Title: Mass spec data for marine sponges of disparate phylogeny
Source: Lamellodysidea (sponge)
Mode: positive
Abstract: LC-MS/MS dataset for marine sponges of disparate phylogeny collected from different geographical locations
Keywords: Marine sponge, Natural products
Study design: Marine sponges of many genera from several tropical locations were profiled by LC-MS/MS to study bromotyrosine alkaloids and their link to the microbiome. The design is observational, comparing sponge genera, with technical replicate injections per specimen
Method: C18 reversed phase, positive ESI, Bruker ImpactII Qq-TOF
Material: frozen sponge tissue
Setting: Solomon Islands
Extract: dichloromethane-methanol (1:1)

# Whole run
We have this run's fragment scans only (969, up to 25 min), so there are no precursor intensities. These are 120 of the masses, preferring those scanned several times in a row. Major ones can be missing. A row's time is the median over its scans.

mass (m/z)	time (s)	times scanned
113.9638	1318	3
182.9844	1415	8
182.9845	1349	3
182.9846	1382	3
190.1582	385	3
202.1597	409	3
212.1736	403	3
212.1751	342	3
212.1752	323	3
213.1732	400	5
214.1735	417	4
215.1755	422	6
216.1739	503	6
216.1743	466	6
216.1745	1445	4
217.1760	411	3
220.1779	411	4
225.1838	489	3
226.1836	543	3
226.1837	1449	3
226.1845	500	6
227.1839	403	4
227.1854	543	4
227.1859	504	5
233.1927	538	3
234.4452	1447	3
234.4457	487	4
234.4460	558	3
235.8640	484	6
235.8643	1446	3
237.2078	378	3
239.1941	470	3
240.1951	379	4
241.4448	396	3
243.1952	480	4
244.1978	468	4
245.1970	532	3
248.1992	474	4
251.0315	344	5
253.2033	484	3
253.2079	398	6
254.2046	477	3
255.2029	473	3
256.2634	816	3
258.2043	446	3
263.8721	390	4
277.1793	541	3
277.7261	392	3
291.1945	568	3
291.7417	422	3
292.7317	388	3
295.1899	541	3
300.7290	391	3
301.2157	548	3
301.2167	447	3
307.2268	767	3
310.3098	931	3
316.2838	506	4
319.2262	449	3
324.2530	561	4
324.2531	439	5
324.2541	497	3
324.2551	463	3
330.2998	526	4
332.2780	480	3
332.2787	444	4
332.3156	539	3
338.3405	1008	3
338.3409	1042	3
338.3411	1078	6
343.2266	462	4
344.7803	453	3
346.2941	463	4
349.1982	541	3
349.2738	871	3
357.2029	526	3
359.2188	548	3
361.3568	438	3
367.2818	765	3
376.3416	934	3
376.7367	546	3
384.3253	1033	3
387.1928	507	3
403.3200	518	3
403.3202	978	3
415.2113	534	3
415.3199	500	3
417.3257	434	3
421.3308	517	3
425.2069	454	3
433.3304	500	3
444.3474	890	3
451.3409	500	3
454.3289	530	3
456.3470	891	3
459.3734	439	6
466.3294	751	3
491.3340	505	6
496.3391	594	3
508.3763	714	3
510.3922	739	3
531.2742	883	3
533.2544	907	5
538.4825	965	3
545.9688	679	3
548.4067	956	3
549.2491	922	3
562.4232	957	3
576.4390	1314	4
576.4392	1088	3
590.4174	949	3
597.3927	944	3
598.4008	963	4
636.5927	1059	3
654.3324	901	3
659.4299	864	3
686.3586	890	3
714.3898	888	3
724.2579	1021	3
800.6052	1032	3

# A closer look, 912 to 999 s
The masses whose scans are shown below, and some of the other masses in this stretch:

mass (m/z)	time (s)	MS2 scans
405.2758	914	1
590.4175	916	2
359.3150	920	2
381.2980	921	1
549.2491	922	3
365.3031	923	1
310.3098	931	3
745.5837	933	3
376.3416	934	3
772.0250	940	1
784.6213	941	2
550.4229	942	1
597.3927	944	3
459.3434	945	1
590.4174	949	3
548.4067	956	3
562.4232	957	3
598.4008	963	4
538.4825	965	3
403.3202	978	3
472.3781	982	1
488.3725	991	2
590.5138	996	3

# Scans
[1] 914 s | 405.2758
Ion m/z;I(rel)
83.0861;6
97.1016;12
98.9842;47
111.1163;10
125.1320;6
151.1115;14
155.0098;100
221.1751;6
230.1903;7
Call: Tentative composition C21H42O5P+.
Fragment ions: m/z 83.0861 C6H11+; m/z 97.1016 C7H13+; m/z 98.9842 H4O4P+; m/z 111.1163 C8H15+; m/z 125.1320 C9H17+; m/z 151.1115 C10H15O+; m/z 155.0098 C3H8O5P+
Candidates for C21H41O5P [M+H]+, with the chance of each: 1-o-(9z-octadecenyl)-glycero-2,3-cyclic-phosphate, CCCCCCCCC=CCCCCCCCCOCC1COP(=O)(O)O1, p=18%; not listed, p=82%

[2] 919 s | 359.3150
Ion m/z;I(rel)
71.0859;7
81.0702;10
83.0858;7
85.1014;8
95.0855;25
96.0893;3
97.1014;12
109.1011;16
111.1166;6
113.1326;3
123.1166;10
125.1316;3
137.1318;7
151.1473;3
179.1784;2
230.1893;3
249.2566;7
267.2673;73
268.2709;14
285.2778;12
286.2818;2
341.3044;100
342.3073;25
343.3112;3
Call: Level 3: C21H42O4 | [M+H]+ | MG 18:0 or isomer. The spectrum gives chain length, not branching or attachment site.
Fragment ions: m/z 71.0859 C5H11+; m/z 81.0702 C6H9+; m/z 83.0858 C6H11+; m/z 85.1014 C6H13+; m/z 95.0855 C7H11+; m/z 97.1014 C7H13+; m/z 109.1011 C8H13+; m/z 111.1166 C8H15+; m/z 123.1166 C9H15+; m/z 125.1316 C9H17+; m/z 137.1318 C10H17+; m/z 151.1473 C11H19+; m/z 179.1784 C13H23+; m/z 249.2566 C18H33+; m/z 267.2673 C18H35O+ (C3H8O3 lost); m/z 285.2778 C18H37O2+ (C3H6O2 lost); m/z 341.3044 C21H41O3+ (H2O lost)

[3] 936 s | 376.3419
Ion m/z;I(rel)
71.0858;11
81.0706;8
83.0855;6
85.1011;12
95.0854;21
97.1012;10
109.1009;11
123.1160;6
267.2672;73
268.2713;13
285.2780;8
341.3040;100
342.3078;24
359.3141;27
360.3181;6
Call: C21H42O4, [M+NH4]+: MG 18:0 or an isomer (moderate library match).
Fragment ions: m/z 71.0858 C5H11+; m/z 81.0706 C6H9+; m/z 83.0855 C6H11+; m/z 85.1011 C6H13+; m/z 95.0854 C7H11+; m/z 97.1012 C7H13+; m/z 109.1009 C8H13+; m/z 123.1160 C9H15+; m/z 267.2672 C18H35O+; m/z 285.2780 C18H37O2+ (C3H9NO2 lost); m/z 341.3040 C21H41O3+ (H2O + NH3 lost)

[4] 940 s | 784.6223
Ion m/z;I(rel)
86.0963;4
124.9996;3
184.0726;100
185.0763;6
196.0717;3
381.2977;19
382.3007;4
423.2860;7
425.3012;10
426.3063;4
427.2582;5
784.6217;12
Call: Tentative composition C45H87NO7P+.
Fragment ions: m/z 184.0726 C5H15NO4P+; m/z 381.2977 C23H41O4+; m/z 423.2860 C21H44O6P+; m/z 425.3012 C21H46O6P+; m/z 427.2582 C23H40O5P+; m/z 784.6217 C45H87NO7P+ precursor

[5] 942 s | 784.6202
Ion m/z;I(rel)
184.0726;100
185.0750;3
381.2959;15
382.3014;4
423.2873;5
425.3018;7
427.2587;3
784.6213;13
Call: Tentative composition C45H87NO7P+.
Fragment ions: m/z 184.0726 C5H15NO4P+; m/z 425.3018 C21H46O6P+; m/z 784.6213 C45H87NO7P+ precursor

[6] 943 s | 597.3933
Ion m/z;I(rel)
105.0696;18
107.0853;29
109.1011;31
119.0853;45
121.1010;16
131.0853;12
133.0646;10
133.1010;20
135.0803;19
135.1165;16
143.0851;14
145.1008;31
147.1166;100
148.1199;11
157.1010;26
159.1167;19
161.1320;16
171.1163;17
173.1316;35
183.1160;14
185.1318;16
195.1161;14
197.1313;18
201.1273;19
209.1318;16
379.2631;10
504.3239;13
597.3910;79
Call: The ion is C40H53O4+.
Fragment ions: m/z 105.0696 C8H9+; m/z 107.0853 C8H11+; m/z 109.1011 C8H13+; m/z 119.0853 C9H11+; m/z 121.1010 C9H13+; m/z 131.0853 C10H11+; m/z 133.0646 C9H9O+; m/z 135.0803 C9H11O+; m/z 135.1165 C10H15+; m/z 143.0851 C11H11+; m/z 145.1008 C11H13+; m/z 147.1166 C11H15+; m/z 157.1010 C12H13+; m/z 159.1167 C12H15+; m/z 161.1320 C12H17+; m/z 171.1163 C13H15+; m/z 173.1316 C13H17+; m/z 183.1160 C14H15+; m/z 185.1318 C14H17+; m/z 195.1161 C15H15+; m/z 197.1313 C15H17+; m/z 201.1273 C14H17O+; m/z 209.1318 C16H17+; m/z 379.2631 C26H35O2+; m/z 504.3239 C33H44O4+•; m/z 597.3910 C40H53O4+ precursor

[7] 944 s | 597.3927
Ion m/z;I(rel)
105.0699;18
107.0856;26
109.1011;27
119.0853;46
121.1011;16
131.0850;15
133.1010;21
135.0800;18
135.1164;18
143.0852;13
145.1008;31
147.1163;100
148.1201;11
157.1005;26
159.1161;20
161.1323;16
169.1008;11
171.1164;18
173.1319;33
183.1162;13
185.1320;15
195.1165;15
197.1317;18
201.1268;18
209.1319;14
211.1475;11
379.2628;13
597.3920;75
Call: The ion is C40H53O4+.
Fragment ions: m/z 105.0699 C8H9+; m/z 107.0856 C8H11+; m/z 109.1011 C8H13+; m/z 119.0853 C9H11+; m/z 121.1011 C9H13+; m/z 131.0850 C10H11+; m/z 135.0800 C9H11O+; m/z 135.1164 C10H15+; m/z 143.0852 C11H11+; m/z 145.1008 C11H13+; m/z 147.1163 C11H15+; m/z 157.1005 C12H13+; m/z 159.1161 C12H15+; m/z 161.1323 C12H17+; m/z 169.1008 C13H13+; m/z 171.1164 C13H15+; m/z 173.1319 C13H17+; m/z 183.1162 C14H15+; m/z 185.1320 C14H17+; m/z 195.1165 C15H15+; m/z 197.1317 C15H17+; m/z 201.1268 C14H17O+; m/z 209.1319 C16H17+; m/z 211.1475 C16H19+; m/z 379.2628 C26H35O2+; m/z 597.3920 C40H53O4+ precursor

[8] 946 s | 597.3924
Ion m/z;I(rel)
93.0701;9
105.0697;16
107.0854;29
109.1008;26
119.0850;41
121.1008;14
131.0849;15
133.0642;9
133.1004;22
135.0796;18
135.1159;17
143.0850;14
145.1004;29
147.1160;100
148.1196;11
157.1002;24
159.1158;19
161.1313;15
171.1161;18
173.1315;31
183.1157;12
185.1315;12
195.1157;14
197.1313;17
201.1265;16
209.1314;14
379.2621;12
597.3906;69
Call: The ion is C40H53O4+.
Fragment ions: m/z 93.0701 C7H9+; m/z 105.0697 C8H9+; m/z 107.0854 C8H11+; m/z 109.1008 C8H13+; m/z 119.0850 C9H11+; m/z 121.1008 C9H13+; m/z 133.0642 C9H9O+; m/z 135.0796 C9H11O+; m/z 135.1159 C10H15+; m/z 143.0850 C11H11+; m/z 145.1004 C11H13+; m/z 147.1160 C11H15+; m/z 157.1002 C12H13+; m/z 159.1158 C12H15+; m/z 171.1161 C13H15+; m/z 173.1315 C13H17+; m/z 185.1315 C14H17+; m/z 195.1157 C15H15+; m/z 197.1313 C15H17+; m/z 201.1265 C14H17O+; m/z 209.1314 C16H17+; m/z 379.2621 C26H35O2+; m/z 597.3906 C40H53O4+ precursor

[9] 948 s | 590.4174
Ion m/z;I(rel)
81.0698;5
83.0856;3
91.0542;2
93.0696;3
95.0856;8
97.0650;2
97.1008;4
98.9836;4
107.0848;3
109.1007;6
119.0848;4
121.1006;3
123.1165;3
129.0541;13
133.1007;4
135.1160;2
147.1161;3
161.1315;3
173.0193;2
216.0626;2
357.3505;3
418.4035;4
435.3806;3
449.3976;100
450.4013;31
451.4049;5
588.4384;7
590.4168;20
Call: The ion is C31H61NO7P+. Likely class: Glycerophospholipids.
Fragment ions: m/z 81.0698 C6H9+; m/z 95.0856 C7H11+; m/z 98.9836 H4O4P+; m/z 109.1007 C8H13+; m/z 119.0848 C9H11+; m/z 129.0541 C6H9O3+; m/z 449.3976 C29H53O3+; m/z 590.4168 C31H61NO7P+ precursor

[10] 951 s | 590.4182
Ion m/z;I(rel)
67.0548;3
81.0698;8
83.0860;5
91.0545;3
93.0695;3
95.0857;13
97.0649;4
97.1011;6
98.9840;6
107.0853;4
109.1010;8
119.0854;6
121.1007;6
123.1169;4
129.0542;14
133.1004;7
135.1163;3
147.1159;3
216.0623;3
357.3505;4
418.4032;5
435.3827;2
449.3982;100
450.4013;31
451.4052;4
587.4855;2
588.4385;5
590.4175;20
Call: The ion is C31H61NO7P+.
Fragment ions: m/z 81.0698 C6H9+; m/z 83.0860 C6H11+; m/z 95.0857 C7H11+; m/z 97.1011 C7H13+; m/z 98.9840 H4O4P+; m/z 109.1010 C8H13+; m/z 119.0854 C9H11+; m/z 121.1007 C9H13+; m/z 129.0542 C6H9O3+; m/z 418.4032 C28H52NO+; m/z 449.3982 C29H53O3+; m/z 590.4175 C31H61NO7P+ precursor

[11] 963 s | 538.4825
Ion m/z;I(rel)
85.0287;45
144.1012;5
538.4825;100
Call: The ion is C33H64NO4+. Likely class: Fatty Acyls.
Fragment ions: m/z 85.0287 C4H5O2+; m/z 144.1012 C7H14NO2+; m/z 538.4825 C33H64NO4+ precursor

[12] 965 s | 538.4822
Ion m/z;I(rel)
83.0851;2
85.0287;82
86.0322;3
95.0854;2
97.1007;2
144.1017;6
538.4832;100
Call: The ion is C33H64NO4+. Likely class: Fatty Acyls.
Fragment ions: m/z 85.0287 C4H5O2+; m/z 144.1017 C7H14NO2+; m/z 538.4832 C33H64NO4+ precursor

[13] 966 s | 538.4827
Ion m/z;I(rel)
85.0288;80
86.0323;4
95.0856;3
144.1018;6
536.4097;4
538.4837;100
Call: The ion is C33H64NO4+. Likely class: Fatty Acyls.
Fragment ions: m/z 85.0288 C4H5O2+; m/z 144.1018 C7H14NO2+; m/z 538.4837 C33H64NO4+ precursor

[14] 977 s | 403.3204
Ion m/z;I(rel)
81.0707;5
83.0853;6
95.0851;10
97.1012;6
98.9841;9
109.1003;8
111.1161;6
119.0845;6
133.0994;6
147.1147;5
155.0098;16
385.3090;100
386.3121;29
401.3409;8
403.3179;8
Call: The ion is C26H43O3+.
Fragment ions: m/z 81.0707 C6H9+; m/z 83.0853 C6H11+; m/z 95.0851 C7H11+; m/z 97.1012 C7H13+; m/z 109.1003 C8H13+; m/z 111.1161 C8H15+; m/z 119.0845 C9H11+; m/z 385.3090 C26H41O2+ (H2O lost); m/z 403.3179 C26H43O3+ precursor

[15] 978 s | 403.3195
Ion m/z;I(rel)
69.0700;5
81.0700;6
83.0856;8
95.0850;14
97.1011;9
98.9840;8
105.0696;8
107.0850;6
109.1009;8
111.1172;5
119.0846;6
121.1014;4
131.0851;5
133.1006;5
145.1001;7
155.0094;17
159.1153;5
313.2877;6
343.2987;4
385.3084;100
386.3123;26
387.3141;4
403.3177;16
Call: The ion is C26H43O3+.
Fragment ions: m/z 69.0700 C5H9+; m/z 81.0700 C6H9+; m/z 83.0856 C6H11+; m/z 95.0850 C7H11+; m/z 97.1011 C7H13+; m/z 105.0696 C8H9+; m/z 107.0850 C8H11+; m/z 109.1009 C8H13+; m/z 111.1172 C8H15+; m/z 119.0846 C9H11+; m/z 121.1014 C9H13+; m/z 131.0851 C10H11+; m/z 313.2877 C23H37+ (C3H6O3 lost); m/z 343.2987 C24H39O+ (C2H4O2 lost); m/z 385.3084 C26H41O2+ (H2O lost); m/z 403.3177 C26H43O3+ precursor

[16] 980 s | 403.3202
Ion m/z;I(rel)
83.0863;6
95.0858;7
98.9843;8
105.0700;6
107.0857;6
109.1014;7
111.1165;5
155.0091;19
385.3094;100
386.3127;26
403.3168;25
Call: The ion is C26H43O3+.
Fragment ions: m/z 83.0863 C6H11+; m/z 95.0858 C7H11+; m/z 105.0700 C8H9+; m/z 107.0857 C8H11+; m/z 109.1014 C8H13+; m/z 111.1165 C8H15+; m/z 385.3094 C26H41O2+ (H2O lost); m/z 403.3168 C26H43O3+ precursor

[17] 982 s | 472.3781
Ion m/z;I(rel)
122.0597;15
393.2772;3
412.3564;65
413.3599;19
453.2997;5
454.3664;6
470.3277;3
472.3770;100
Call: Mass differences fit C2H4O2 to 412.3564. Formula candidates: C30H50NO3+ 0.93. If C30H50NO3+: peaks explained: 454.3664 C30H48NO2+, 412.3564 C28H46NO+, 122.0597 C7H8NO+.

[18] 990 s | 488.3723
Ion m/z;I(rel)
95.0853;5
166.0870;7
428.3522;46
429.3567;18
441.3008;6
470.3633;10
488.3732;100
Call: Likely formula C30H49NO4 ([M+H]+, ion C30H50NO4+).
Fragment ions: m/z 95.0853 C7H11+; m/z 166.0870 C9H12NO2+; m/z 428.3522 C28H46NO2+ (C2H4O2 lost); m/z 470.3633 C30H48NO3+ (H2O lost); m/z 488.3732 C30H50NO4+ precursor

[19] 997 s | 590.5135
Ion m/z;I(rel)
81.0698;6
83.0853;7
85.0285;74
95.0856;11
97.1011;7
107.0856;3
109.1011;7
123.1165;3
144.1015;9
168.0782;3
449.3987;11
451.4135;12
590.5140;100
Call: The ion is best explained as C37H68NO4+.
Fragment ions: m/z 81.0698 C6H9+; m/z 83.0853 C6H11+; m/z 85.0285 C4H5O2+; m/z 95.0856 C7H11+; m/z 97.1011 C7H13+; m/z 107.0856 C8H11+; m/z 109.1011 C8H13+; m/z 123.1165 C9H15+; m/z 449.3987 C29H53O3+; m/z 451.4135 C29H55O3+; m/z 590.5140 C37H68NO4+ precursor

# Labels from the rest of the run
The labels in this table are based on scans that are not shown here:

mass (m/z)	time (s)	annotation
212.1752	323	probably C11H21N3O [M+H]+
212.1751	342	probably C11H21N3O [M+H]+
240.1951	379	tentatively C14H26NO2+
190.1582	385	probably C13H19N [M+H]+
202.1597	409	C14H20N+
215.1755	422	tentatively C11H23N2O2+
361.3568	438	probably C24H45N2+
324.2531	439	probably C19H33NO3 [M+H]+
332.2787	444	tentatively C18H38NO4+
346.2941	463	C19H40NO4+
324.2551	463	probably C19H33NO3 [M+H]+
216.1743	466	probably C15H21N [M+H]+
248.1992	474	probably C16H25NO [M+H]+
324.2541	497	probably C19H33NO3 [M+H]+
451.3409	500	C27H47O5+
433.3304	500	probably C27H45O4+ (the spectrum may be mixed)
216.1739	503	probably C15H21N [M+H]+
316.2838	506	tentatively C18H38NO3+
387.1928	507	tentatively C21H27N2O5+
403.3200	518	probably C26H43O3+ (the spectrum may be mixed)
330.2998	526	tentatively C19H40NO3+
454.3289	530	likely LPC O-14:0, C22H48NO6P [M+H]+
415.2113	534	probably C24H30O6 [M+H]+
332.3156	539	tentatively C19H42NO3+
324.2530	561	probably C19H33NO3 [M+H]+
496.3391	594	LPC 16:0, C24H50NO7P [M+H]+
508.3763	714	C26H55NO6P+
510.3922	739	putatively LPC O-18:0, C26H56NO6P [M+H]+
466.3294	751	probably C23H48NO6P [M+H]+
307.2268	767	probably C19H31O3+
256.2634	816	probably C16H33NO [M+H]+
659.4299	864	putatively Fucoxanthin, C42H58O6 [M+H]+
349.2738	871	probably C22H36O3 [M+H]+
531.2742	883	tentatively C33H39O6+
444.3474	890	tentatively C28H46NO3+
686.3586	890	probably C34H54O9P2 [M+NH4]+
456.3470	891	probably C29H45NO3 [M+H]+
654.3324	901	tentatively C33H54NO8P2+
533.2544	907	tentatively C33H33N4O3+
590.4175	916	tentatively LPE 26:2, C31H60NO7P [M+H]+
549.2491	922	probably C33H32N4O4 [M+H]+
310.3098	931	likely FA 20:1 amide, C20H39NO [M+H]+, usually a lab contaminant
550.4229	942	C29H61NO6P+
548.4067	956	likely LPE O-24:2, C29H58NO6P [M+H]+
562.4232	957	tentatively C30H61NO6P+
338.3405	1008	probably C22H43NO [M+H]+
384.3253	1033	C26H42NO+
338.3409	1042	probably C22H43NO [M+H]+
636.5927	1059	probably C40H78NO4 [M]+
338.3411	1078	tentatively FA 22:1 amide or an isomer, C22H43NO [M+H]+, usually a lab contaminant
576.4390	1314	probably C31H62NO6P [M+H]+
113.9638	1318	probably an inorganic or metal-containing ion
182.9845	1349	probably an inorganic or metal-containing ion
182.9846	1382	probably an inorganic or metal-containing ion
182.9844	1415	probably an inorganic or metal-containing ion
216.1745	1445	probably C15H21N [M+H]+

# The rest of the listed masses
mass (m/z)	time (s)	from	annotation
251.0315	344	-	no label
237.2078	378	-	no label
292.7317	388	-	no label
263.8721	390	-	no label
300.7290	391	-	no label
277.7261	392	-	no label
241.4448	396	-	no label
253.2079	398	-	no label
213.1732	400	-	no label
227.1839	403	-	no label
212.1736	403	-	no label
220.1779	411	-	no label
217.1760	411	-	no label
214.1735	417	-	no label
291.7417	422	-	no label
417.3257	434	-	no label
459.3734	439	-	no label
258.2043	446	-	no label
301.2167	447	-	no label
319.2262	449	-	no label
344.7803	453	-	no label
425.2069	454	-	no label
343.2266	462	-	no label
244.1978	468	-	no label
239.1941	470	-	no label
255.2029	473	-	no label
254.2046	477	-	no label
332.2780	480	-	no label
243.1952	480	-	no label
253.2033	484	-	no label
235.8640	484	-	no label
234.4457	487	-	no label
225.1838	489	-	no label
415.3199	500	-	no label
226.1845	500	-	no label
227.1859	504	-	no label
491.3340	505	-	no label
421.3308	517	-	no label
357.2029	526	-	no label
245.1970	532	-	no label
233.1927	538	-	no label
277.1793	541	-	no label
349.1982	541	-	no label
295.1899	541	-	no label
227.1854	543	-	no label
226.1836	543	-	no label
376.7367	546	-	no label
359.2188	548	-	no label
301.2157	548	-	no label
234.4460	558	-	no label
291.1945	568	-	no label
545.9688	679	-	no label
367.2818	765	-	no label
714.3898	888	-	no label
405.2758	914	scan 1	tentatively C21H42O5P+
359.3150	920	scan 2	tentatively MG 18:0 or an isomer, C21H42O4 [M+H]+
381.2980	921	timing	probably [M+Na]+ of the molecule that gives 359.3150 (tentatively MG 18:0 or an isomer)
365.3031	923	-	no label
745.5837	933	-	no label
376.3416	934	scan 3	tentatively MG 18:0 or an isomer, C21H42O4 [M+NH4]+
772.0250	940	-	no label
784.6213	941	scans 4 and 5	tentatively C45H87NO7P+
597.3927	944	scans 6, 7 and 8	C40H53O4+
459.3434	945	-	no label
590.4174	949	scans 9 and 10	C31H61NO7P+
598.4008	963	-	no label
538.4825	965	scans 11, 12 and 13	C33H64NO4+
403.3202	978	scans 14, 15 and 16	C26H43O3+
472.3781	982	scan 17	no label
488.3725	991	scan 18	probably C30H49NO4 [M+H]+
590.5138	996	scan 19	C37H68NO4+
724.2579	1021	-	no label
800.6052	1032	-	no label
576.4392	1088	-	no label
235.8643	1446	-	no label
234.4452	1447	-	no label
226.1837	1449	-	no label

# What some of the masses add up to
- At 920 s, 2 masses probably come from one molecule, tentatively MG 18:0 or an isomer (C21H42O4): 359.3150 [M+H]+ and 381.2980 [M+Na]+.